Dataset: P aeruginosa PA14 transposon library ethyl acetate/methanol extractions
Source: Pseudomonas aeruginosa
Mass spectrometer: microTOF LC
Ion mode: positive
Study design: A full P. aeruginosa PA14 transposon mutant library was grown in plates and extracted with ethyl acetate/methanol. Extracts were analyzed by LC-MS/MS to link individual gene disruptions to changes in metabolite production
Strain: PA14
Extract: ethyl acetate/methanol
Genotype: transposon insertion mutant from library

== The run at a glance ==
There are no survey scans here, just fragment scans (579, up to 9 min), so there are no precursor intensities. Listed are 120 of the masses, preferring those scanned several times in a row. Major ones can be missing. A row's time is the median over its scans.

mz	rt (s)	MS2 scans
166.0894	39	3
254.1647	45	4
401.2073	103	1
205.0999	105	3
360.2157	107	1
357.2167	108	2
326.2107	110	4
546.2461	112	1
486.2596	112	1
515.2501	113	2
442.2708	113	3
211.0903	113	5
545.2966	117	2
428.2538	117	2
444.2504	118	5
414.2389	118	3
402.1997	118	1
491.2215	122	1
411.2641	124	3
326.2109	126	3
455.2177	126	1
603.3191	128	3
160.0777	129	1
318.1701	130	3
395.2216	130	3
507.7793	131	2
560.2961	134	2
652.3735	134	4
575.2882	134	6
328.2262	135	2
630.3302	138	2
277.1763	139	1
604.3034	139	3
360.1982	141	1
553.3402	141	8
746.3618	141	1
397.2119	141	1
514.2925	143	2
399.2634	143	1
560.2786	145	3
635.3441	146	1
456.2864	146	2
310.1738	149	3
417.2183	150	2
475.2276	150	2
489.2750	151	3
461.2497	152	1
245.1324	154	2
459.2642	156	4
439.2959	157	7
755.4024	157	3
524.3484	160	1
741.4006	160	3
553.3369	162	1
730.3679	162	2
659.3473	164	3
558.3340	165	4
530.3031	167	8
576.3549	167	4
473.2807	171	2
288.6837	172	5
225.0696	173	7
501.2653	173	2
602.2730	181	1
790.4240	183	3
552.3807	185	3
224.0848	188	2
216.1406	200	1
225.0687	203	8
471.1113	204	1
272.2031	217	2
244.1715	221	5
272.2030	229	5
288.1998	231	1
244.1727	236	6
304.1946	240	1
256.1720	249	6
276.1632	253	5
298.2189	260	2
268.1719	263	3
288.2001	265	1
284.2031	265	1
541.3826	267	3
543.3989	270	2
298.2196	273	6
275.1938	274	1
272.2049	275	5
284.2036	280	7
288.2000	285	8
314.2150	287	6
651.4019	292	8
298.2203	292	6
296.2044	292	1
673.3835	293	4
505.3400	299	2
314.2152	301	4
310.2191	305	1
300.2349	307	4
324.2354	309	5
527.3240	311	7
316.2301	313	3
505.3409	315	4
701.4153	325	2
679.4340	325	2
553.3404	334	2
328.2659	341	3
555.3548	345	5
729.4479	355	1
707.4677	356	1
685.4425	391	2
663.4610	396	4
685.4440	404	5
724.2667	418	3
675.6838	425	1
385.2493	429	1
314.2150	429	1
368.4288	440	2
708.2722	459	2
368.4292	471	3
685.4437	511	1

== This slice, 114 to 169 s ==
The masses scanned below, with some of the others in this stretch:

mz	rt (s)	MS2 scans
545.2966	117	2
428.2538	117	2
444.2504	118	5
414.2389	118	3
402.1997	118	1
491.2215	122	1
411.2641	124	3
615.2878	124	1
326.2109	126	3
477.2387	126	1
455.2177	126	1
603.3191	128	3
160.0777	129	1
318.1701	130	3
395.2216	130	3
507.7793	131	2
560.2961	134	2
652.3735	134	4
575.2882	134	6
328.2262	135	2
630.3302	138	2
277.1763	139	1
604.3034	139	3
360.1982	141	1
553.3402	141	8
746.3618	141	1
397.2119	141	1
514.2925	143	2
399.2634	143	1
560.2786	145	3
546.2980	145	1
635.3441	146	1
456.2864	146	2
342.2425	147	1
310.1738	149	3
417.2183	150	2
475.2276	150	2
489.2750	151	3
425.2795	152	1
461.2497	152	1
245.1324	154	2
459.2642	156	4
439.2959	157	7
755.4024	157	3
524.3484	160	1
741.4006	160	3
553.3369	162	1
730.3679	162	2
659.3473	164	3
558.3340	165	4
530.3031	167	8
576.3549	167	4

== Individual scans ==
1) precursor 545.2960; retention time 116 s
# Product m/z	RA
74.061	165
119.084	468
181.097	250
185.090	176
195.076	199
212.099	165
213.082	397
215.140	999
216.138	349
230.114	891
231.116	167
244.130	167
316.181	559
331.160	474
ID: C23H41N6O9+; most likely C23H40N6O9 as [M+H]+. No structure assigned. Estimated probability 0.92. Likely class: Carboxylic acids and derivatives. A better scan would help confirm this.
Chance of each structure for C23H40N6O9 [M+H]+:
- 0.19 CC(C)C(NC(=O)C1CCCN1C(=O)C(NC(=O)C(CCC(N)=O)NC(=O)C(N)C(C)O)C(C)O)C(=O)O (in silico)
- 0.81 none of these

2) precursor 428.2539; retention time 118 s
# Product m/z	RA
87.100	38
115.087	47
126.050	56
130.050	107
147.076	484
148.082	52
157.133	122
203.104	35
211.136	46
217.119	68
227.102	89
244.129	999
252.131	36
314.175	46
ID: C19H34N5O6+; most likely C19H33N5O6 as [M+H]+. No structure assigned. A better scan would help confirm this. Estimated probability 0.83.
Chance of each structure for C19H33N5O6 [M+H]+:
- 0.11 CCC(C)C(NC(=O)C(C)N)C(=O)N1CCCC1C(=O)NC(CCC(N)=O)C(=O)O (in silico)
- 0.07 CC(C)CC(NC(=O)C(C)N)C(=O)N1CCCC1C(=O)NC(CCC(N)=O)C(=O)O (in silico)
- 0.82 none of these

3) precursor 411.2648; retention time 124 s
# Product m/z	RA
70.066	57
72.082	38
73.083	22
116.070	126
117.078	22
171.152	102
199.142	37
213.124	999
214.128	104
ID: Fragments: 213.124 C10H17N2O3+, 116.070 C5H10NO2+, 70.066 C4H8N+. Likely CC(C)C(N)C(=O)NC(C(=O)N1CCCC1C(=O)N1CCCC1C(=O)O)C(C)C or a close isomer (C20H34N4O5, [M+H]+). Estimated probability 0.78. Likely class: Polypeptides.

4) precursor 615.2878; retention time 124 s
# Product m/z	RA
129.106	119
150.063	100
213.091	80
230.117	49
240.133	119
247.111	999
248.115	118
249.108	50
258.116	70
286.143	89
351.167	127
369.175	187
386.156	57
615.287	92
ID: Ion formula probably C26H43N6O9S+. A better scan would help confirm this. Estimated probability 0.71.
Chance of each structure for C26H42N6O9S [M+H]+:
- 0.15 CSCCC(NC(=O)C1CCCN1C(=O)C(CCC(=O)O)NC(=O)C(CCCCN)NC(=O)C1CCC(=O)N1)C(=O)O (in silico)
- 0.85 none of these

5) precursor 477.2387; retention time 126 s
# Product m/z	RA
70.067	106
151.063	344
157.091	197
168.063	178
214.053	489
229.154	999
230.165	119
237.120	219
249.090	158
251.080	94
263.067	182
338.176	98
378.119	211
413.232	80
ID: C20H37N4O7S+; most likely C20H36N4O7S as [M+H]+. No structure assigned. A better scan would help confirm this. Estimated probability 0.78.

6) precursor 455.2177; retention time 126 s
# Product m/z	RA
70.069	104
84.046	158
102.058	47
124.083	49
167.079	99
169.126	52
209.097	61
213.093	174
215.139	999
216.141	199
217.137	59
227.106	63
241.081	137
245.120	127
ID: C20H31N4O8+; most likely C20H30N4O8 as [M+H]+. No structure assigned. A better scan would help confirm this. Estimated probability 0.82.
Chance of each structure for C20H30N4O8 [M+H]+:
- 0.13 CC(C)C(NC(=O)C1CCCN1C(=O)C(CCC(=O)O)NC(=O)C1CCC(=O)N1)C(=O)O (in silico)
- 0.87 none of these

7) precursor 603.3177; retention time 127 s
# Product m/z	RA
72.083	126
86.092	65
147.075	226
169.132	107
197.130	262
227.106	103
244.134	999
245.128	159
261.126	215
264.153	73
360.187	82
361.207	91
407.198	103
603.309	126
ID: Fragments: 407.198 C24H27N2O4+, 360.187 C14H26N5O6+, 245.128 C14H17N2O2+, 244.134 C15H18NO2+. C29H43N6O8+; most likely C29H42N6O8 as [M+H]+. No structure assigned. Estimated probability 0.74.
Chance of each structure for C29H42N6O8 [M+H]+:
- 0.39 CC(C)C(N)C(=O)N1CCCC1C(=O)NC(Cc1ccc(O)cc1)C(=O)N1CCCC1C(=O)NC(CCC(N)=O)C(=O)O
- 0.04 CC(C)C(NC(=O)C1CCCN1)C(=O)NC(Cc1ccc(O)cc1)C(=O)NC(CCC(N)=O)C(=O)N1CCCC1C(=O)O (in silico)
- 0.57 none of these

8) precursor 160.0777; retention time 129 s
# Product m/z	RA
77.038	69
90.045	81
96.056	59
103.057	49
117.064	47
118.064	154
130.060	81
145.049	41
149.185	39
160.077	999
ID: Ion formula probably C10H10NO+. A better scan would help confirm this. Estimated probability 0.64.
Chance of each structure for C10H9NO [M+H]+:
- 0.12 Hydroxymethylquinoline, Cc1cc(O)c2ccccc2n1
- 0.88 none of these

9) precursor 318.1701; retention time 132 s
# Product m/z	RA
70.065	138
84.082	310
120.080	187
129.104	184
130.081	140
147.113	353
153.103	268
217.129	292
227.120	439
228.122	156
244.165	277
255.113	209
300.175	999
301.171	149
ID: Ion formula probably C18H24NO4+. A better scan would help confirm this. Much of the strong signal is not assigned to this ion.

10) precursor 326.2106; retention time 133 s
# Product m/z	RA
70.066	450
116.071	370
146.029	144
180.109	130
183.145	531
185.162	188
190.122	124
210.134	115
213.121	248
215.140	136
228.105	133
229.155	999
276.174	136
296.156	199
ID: C16H28N3O4+; most likely C16H27N3O4 as [M+H]+. No structure assigned. A better scan would help confirm this. Estimated probability 0.74.
Chance of each structure for C16H27N3O4 [M+H]+:
- 0.29 Ile-Pro-Pro, CCC(C)C(N)C(=O)N1CCCC1C(=O)N1CCCC1C(=O)O
- 0.27 Leu-Pro-Pro, CC(C)CC(N)C(=O)N1CCCC1C(=O)N1CCCC1C(=O)O
- 0.44 none of these

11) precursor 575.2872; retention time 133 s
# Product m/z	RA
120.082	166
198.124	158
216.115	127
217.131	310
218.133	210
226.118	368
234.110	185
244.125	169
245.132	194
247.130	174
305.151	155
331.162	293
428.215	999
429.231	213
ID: [M+H]+ of C27H38N6O8; a weak lead is NC(=O)CCC(NC(=O)C1CCCN1C(=O)C1CCCN1C(=O)C(N)Cc1ccccc1)C(=O)NC(CO)C(=O)O or something close to it. Estimated probability 0.68. Likely class: Polypeptides. A better scan would help confirm this.

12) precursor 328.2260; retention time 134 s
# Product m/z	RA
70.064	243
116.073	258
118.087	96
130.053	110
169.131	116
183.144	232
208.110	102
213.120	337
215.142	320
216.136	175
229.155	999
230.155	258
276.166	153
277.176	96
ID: Peaks explained: 229.155 C11H21N2O3+, 215.142 C15H19O+. Ion formula probably C16H30N3O4+. Estimated probability 0.58.
Chance of each structure for C16H29N3O4 [M+H]+:
- 0.22 CCC(C)C(NC(=O)C1CCCN1C(=O)C(N)C(C)C)C(=O)O
- 0.12 Diprotin B, CC(C)CC(NC(=O)C1CCCN1C(=O)C(N)C(C)C)C(=O)O
- 0.06 Ile-Pro-Val, CCC(C)C(N)C(=O)N1CCCC1C(=O)NC(C(=O)O)C(C)C
- 0.60 none of these

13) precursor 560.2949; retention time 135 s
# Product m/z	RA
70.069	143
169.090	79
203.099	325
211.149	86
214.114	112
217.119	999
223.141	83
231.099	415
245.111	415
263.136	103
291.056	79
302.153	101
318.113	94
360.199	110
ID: C24H42N5O10+; most likely C24H41N5O10 as [M+H]+. No structure assigned. Estimated probability 0.92. Likely class: Polypeptides. A better scan would help confirm this.
Chance of each structure for C24H41N5O10 [M+H]+:
- 0.11 CCC(C)C(NC(=O)C(CCC(=O)O)NC(=O)C(N)C(C)O)C(=O)N1CCCC1C(=O)NC(C(=O)O)C(C)O (in silico)
- 0.07 CC(C)CC(NC(=O)C(CCC(=O)O)NC(=O)C(N)C(C)O)C(=O)N1CCCC1C(=O)NC(C(=O)O)C(C)O (in silico)
- 0.82 none of these

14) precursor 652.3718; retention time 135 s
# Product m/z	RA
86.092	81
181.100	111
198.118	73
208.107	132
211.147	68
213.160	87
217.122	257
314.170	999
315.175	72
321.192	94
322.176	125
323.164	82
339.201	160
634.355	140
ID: Fragment formulas: 634.355 C30H48N7O8+, 208.107 C10H14N3O2+. C30H50N7O9+; most likely C30H49N7O9 as [M+H]+. No structure assigned. Estimated probability 0.82.
Chance of each structure for C30H49N7O9 [M+H]+:
- 0.13 CC(C)CC(NC(=O)C1CCCN1C(=O)C(N)CCC(N)=O)C(=O)N1CCCC1C(=O)N1CCCC1C(=O)NC(C(=O)O)C(C)O (in silico)
- 0.87 none of these

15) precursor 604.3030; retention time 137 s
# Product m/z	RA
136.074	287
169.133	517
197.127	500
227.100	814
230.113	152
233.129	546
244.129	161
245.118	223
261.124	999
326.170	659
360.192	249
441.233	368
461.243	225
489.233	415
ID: C29H42N5O9+; most likely C29H41N5O9 as [M+H]+. No structure assigned. Estimated probability 0.88. Likely class: Polypeptides. A better scan would help confirm this.
Chance of each structure for C29H41N5O9 [M+H]+:
- 0.37 beta-casochemotide-1, CC(C)C(NC(=O)C1CCCN1C(=O)C(N)Cc1ccc(O)cc1)C(=O)NC(CCC(=O)O)C(=O)N1CCCC1C(=O)O
- 0.63 none of these

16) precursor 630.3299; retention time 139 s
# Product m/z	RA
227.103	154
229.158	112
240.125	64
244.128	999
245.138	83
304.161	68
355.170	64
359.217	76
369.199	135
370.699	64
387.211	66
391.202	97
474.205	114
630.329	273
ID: C30H44N7O8+; most likely C30H43N7O8 as [M+H]+. No structure assigned. A better scan would help confirm this. Estimated probability 0.79.
Chance of each structure for C30H43N7O8 [M+H]+:
- 0.13 NCCCCC(NC(=O)C1CCC(=O)N1)C(=O)NC(Cc1ccccc1)C(=O)N1CCCC1C(=O)NC(CCC(N)=O)C(=O)O (in silico)
- 0.87 none of these

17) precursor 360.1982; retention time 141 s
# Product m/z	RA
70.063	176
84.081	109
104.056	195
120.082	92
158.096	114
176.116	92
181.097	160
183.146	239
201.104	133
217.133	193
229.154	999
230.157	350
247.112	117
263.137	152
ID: Peaks explained: 229.154 C11H21N2O3+, 217.133 C13H17N2O+, 70.063 C4H8N+. Ion formula probably C16H30N3O4S+. Estimated probability 0.58.
Chance of each structure for C16H29N3O4S [M+H]+:
- 0.22 Met-Pro-Ile, CCC(C)C(NC(=O)C1CCCN1C(=O)C(N)CCSC)C(=O)O
- 0.10 Met-Pro-Leu, CSCCC(N)C(=O)N1CCCC1C(=O)NC(CC(C)C)C(=O)O
- 0.04 CSCCC(N)C(=O)N1CCC(C(=O)NC(C(=O)O)C(C)C)CC1
- 0.64 none of these

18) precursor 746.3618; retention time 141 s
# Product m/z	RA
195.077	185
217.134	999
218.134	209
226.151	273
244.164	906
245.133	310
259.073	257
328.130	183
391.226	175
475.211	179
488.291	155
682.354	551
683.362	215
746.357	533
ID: C35H52N7O9S+; most likely C35H51N7O9S as [M+H]+. No structure assigned. A better scan would help confirm this. Estimated probability 0.73.
Chance of each structure for C35H51N7O9S [M+H]+:
- 0.16 CS(=O)CCC(NC(=O)C1CCC(=O)N1)C(=O)N1CCCC1C(=O)NC(Cc1ccccc1)C(=O)N1CCCC1C(=O)NC(CCCCN)C(=O)O (in silico)
- 0.84 none of these

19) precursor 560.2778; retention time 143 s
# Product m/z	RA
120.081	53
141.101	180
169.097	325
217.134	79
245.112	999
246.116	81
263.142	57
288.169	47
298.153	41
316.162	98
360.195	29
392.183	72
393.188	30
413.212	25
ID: Assigned product ions: 316.162 C12H22N5O5+, 245.112 C10H17N2O5+, 217.134 C13H17N2O+, 169.097 C8H13N2O2+, 141.101 C7H13N2O+, 120.081 C8H10N+. Likely CC(N)C(=O)N1CCCC1C(=O)NC(Cc1ccccc1)C(=O)N1CCCC1C(=O)NC(CCC(=O)O)C(=O)O or a close isomer (C27H37N5O8, [M+H]+). Estimated probability 0.76.

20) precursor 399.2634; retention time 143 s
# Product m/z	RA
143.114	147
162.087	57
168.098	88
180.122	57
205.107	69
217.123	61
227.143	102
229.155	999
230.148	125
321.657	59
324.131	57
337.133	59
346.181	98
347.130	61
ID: Ion formula probably C19H35N4O5+. A better scan would help confirm this. Estimated probability 0.84.
Chance of each structure for C19H34N4O5 [M+H]+:
- 0.10 CCC(C)C(NC(=O)C1CCCN1C(=O)C(NC(=O)C(C)N)C(C)C)C(=O)O
- 0.90 none of these

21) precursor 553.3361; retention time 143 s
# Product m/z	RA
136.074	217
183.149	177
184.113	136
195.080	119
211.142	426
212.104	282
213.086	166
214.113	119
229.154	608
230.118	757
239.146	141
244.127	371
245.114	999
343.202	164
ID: C26H45N6O7+; most likely C26H44N6O7 as [M+H]+. No structure assigned. A better scan would help confirm this. Estimated probability 0.84.

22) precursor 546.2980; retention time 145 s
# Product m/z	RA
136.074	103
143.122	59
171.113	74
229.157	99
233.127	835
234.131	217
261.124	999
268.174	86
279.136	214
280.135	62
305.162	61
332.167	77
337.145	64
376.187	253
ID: C27H40N5O7+; most likely C27H39N5O7 as [M+H]+. No structure assigned. A better scan would help confirm this. Estimated probability 0.79.
Chance of each structure for C27H39N5O7 [M+H]+:
- 0.45 CC(N)C(=O)NC(C(=O)N1CCCC1C(=O)NC(Cc1ccc(O)cc1)C(=O)N1CCCC1C(=O)O)C(C)C
- 0.55 none of these

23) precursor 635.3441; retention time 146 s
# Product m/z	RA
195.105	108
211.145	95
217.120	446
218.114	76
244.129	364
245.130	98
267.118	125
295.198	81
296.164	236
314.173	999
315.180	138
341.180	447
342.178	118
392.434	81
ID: Ion formula probably C30H47N6O9+. A better scan would help confirm this. Estimated probability 0.73.

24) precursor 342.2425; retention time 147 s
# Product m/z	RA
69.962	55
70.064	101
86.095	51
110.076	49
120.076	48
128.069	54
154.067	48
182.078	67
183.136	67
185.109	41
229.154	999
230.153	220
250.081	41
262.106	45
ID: C17H32N3O4+; most likely C17H31N3O4 as [M+H]+. No structure assigned. A better scan would help confirm this. Estimated probability 0.72.
Chance of each structure for C17H31N3O4 [M+H]+:
- 0.25 diprotin A, CCC(C)C(N)C(=O)N1CCCC1C(=O)NC(C(=O)O)C(C)CC
- 0.03 Ile-Pro-Leu, CCC(C)C(N)C(=O)N1CCCC1C(=O)NC(CC(C)C)C(=O)O
- 0.03 Leu-Pro-Ile, CCC(C)C(NC(=O)C1CCCN1C(=O)C(N)CC(C)C)C(=O)O
- 0.69 none of these

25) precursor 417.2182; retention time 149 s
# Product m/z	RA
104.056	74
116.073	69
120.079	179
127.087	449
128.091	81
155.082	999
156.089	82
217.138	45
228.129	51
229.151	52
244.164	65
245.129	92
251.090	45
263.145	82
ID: Ion formula probably C21H29N4O5+. A better scan would help confirm this. Estimated probability 0.74.
Chance of each structure for C21H28N4O5 [M+H]+:
- 0.07 NC(Cc1ccccc1)C(=O)N1CCCC1C(=O)NCC(=O)N1CCCC1C(=O)O
- 0.03 O=C(CNC(=O)C1CCCN1)NC(Cc1ccccc1)C(=O)N1CCCC1C(=O)O (in silico)
- 0.03 NCC(=O)N1CCCC1C(=O)NC(Cc1ccccc1)C(=O)N1CCCC1C(=O)O (in silico)
- 0.87 none of these

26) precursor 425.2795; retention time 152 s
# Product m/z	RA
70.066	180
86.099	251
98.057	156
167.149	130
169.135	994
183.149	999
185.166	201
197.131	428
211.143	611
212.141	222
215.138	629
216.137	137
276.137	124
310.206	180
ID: C21H37N4O5+; most likely C21H36N4O5 as [M+H]+. No structure assigned. A better scan would help confirm this. Estimated probability 0.85.
Chance of each structure for C21H36N4O5 [M+H]+:
- 0.12 CC(C)CC(N)C(=O)N1CCCC1C(=O)NC(C(=O)N1CCCC1C(=O)O)C(C)C (in silico)
- 0.04 CCC(C)C(N)C(=O)N1CCCC1C(=O)NC(C(=O)N1CCCC1C(=O)O)C(C)C (in silico)
- 0.84 none of these

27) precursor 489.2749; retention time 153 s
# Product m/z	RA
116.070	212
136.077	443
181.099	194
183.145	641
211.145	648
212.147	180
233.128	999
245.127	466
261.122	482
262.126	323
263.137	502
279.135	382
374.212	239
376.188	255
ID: [M+H]+ of C25H36N4O6; a weak lead is CC(C)CC(N)C(=O)N1CCCC1C(=O)NC(Cc1ccc(O)cc1)C(=O)N1CCCC1C(=O)O or something close to it. Estimated probability 0.52. Likely class: Polypeptides. A better scan would help confirm this.
Chance of each structure for C25H36N4O6 [M+H]+:
- 0.30 CC(C)CC(N)C(=O)N1CCCC1C(=O)NC(Cc1ccc(O)cc1)C(=O)N1CCCC1C(=O)O
- 0.05 CCC(C)C(N)C(=O)N1CCCC1C(=O)NC(Cc1ccc(O)cc1)C(=O)N1CCCC1C(=O)O (in silico)
- 0.65 none of these

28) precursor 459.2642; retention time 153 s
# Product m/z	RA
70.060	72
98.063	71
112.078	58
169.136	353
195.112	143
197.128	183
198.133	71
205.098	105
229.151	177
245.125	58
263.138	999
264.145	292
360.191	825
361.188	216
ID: C24H35N4O5+; most likely C24H34N4O5 as [M+H]+. No structure assigned. A better scan would help confirm this. Estimated probability 0.72.
Chance of each structure for C24H34N4O5 [M+H]+:
- 0.10 CC(C)C(N)C(=O)N1CCCC1C(=O)N1CCCC1C(=O)NC(Cc1ccccc1)C(=O)O (in silico)
- 0.04 CC(C)C(N)C(=O)N1CCCC1C(=O)NC(Cc1ccccc1)C(=O)N1CCCC1C(=O)O (in silico)
- 0.86 none of these

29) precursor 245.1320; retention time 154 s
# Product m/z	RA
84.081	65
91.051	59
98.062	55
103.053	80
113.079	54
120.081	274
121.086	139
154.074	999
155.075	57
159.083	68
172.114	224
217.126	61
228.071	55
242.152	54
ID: [M+H]+ of C14H16N2O2; a weak lead is cyclo(L-Phe-D-Pro), O=C1NC(Cc2ccccc2)C(=O)N2CCCC12 or something close to it. A better scan would help confirm this. Estimated probability 0.57.
Chance of each structure for C14H16N2O2 [M+H]+:
- 0.36 cyclo(L-Phe-D-Pro), O=C1NC(Cc2ccccc2)C(=O)N2CCCC12
- 0.64 none of these

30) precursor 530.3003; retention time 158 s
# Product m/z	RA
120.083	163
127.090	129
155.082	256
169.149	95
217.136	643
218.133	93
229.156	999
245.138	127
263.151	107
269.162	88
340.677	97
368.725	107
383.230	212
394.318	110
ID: [M+H]+ of C27H39N5O6; a weak lead is CCC(C)C(NC(=O)C1CCCN1C(=O)CNC(=O)C1CCCN1C(=O)C(N)Cc1ccccc1)C(=O)O or something close to it. A better scan would help confirm this. Estimated probability 0.51.
Chance of each structure for C27H39N5O6 [M+H]+:
- 0.29 CCC(C)C(NC(=O)C1CCCN1C(=O)CNC(=O)C1CCCN1C(=O)C(N)Cc1ccccc1)C(=O)O
- 0.07 CC(C)CC(NC(=O)C1CCCN1C(=O)CNC(=O)C1CCCN1C(=O)C(N)Cc1ccccc1)C(=O)O (in silico)
- 0.03 CCC(C)C(NC(=O)C1CCCN1C(=O)C(Cc1ccccc1)NC(=O)C1CCCN1C(=O)CN)C(=O)O
- 0.61 none of these

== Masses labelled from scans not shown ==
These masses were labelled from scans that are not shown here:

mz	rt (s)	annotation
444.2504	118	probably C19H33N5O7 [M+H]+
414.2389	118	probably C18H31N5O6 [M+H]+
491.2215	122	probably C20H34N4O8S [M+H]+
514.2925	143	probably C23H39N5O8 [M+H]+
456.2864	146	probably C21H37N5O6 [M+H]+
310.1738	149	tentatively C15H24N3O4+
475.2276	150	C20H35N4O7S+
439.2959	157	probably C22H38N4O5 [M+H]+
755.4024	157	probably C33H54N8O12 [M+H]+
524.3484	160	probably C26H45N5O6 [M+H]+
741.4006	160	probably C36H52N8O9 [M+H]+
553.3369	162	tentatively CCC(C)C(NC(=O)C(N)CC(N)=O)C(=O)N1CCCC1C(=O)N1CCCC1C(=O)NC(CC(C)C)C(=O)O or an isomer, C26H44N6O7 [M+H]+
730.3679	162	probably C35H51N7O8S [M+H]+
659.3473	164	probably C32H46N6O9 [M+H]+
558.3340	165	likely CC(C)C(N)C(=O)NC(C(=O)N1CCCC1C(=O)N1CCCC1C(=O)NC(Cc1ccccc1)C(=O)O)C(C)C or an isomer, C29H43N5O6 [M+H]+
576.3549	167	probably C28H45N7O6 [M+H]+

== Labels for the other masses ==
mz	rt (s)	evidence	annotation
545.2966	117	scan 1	probably C23H40N6O9 [M+H]+
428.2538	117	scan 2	probably C19H33N5O6 [M+H]+
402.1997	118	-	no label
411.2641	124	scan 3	likely CC(C)C(N)C(=O)NC(C(=O)N1CCCC1C(=O)N1CCCC1C(=O)O)C(C)C or an isomer, C20H34N4O5 [M+H]+
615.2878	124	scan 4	tentatively C26H43N6O9S+
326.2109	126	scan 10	probably C16H27N3O4 [M+H]+
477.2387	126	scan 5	probably C20H36N4O7S [M+H]+
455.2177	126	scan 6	probably C20H30N4O8 [M+H]+
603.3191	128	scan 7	probably C29H42N6O8 [M+H]+
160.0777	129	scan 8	tentatively C10H10NO+
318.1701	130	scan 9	tentatively C18H24NO4+ (the spectrum may be mixed)
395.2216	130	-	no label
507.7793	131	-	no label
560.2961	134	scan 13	probably C24H41N5O10 [M+H]+
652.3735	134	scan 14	probably C30H49N7O9 [M+H]+
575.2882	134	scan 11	tentatively NC(=O)CCC(NC(=O)C1CCCN1C(=O)C1CCCN1C(=O)C(N)Cc1ccccc1)C(=O)NC(CO)C(=O)O or an isomer, C27H38N6O8 [M+H]+
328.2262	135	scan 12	tentatively C16H30N3O4+
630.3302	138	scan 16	probably C30H43N7O8 [M+H]+
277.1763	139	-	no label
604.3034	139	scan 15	probably C29H41N5O9 [M+H]+
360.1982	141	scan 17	tentatively C16H30N3O4S+
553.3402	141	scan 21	probably C26H44N6O7 [M+H]+
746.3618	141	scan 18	probably C35H51N7O9S [M+H]+
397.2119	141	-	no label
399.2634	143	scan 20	tentatively C19H35N4O5+
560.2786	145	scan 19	likely CC(N)C(=O)N1CCCC1C(=O)NC(Cc1ccccc1)C(=O)N1CCCC1C(=O)NC(CCC(=O)O)C(=O)O or an isomer, C27H37N5O8 [M+H]+
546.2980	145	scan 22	probably C27H39N5O7 [M+H]+
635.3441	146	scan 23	tentatively C30H47N6O9+
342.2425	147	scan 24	probably C17H31N3O4 [M+H]+
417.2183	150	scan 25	tentatively C21H29N4O5+
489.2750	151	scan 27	tentatively CC(C)CC(N)C(=O)N1CCCC1C(=O)NC(Cc1ccc(O)cc1)C(=O)N1CCCC1C(=O)O or an isomer, C25H36N4O6 [M+H]+
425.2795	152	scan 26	probably C21H36N4O5 [M+H]+
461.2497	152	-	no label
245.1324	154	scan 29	tentatively cyclo(L-Phe-D-Pro) or an isomer, C14H16N2O2 [M+H]+
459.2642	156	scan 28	probably C24H34N4O5 [M+H]+
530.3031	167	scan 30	tentatively CCC(C)C(NC(=O)C1CCCN1C(=O)CNC(=O)C1CCCN1C(=O)C(N)Cc1ccccc1)C(=O)O or an isomer, C27H39N5O6 [M+H]+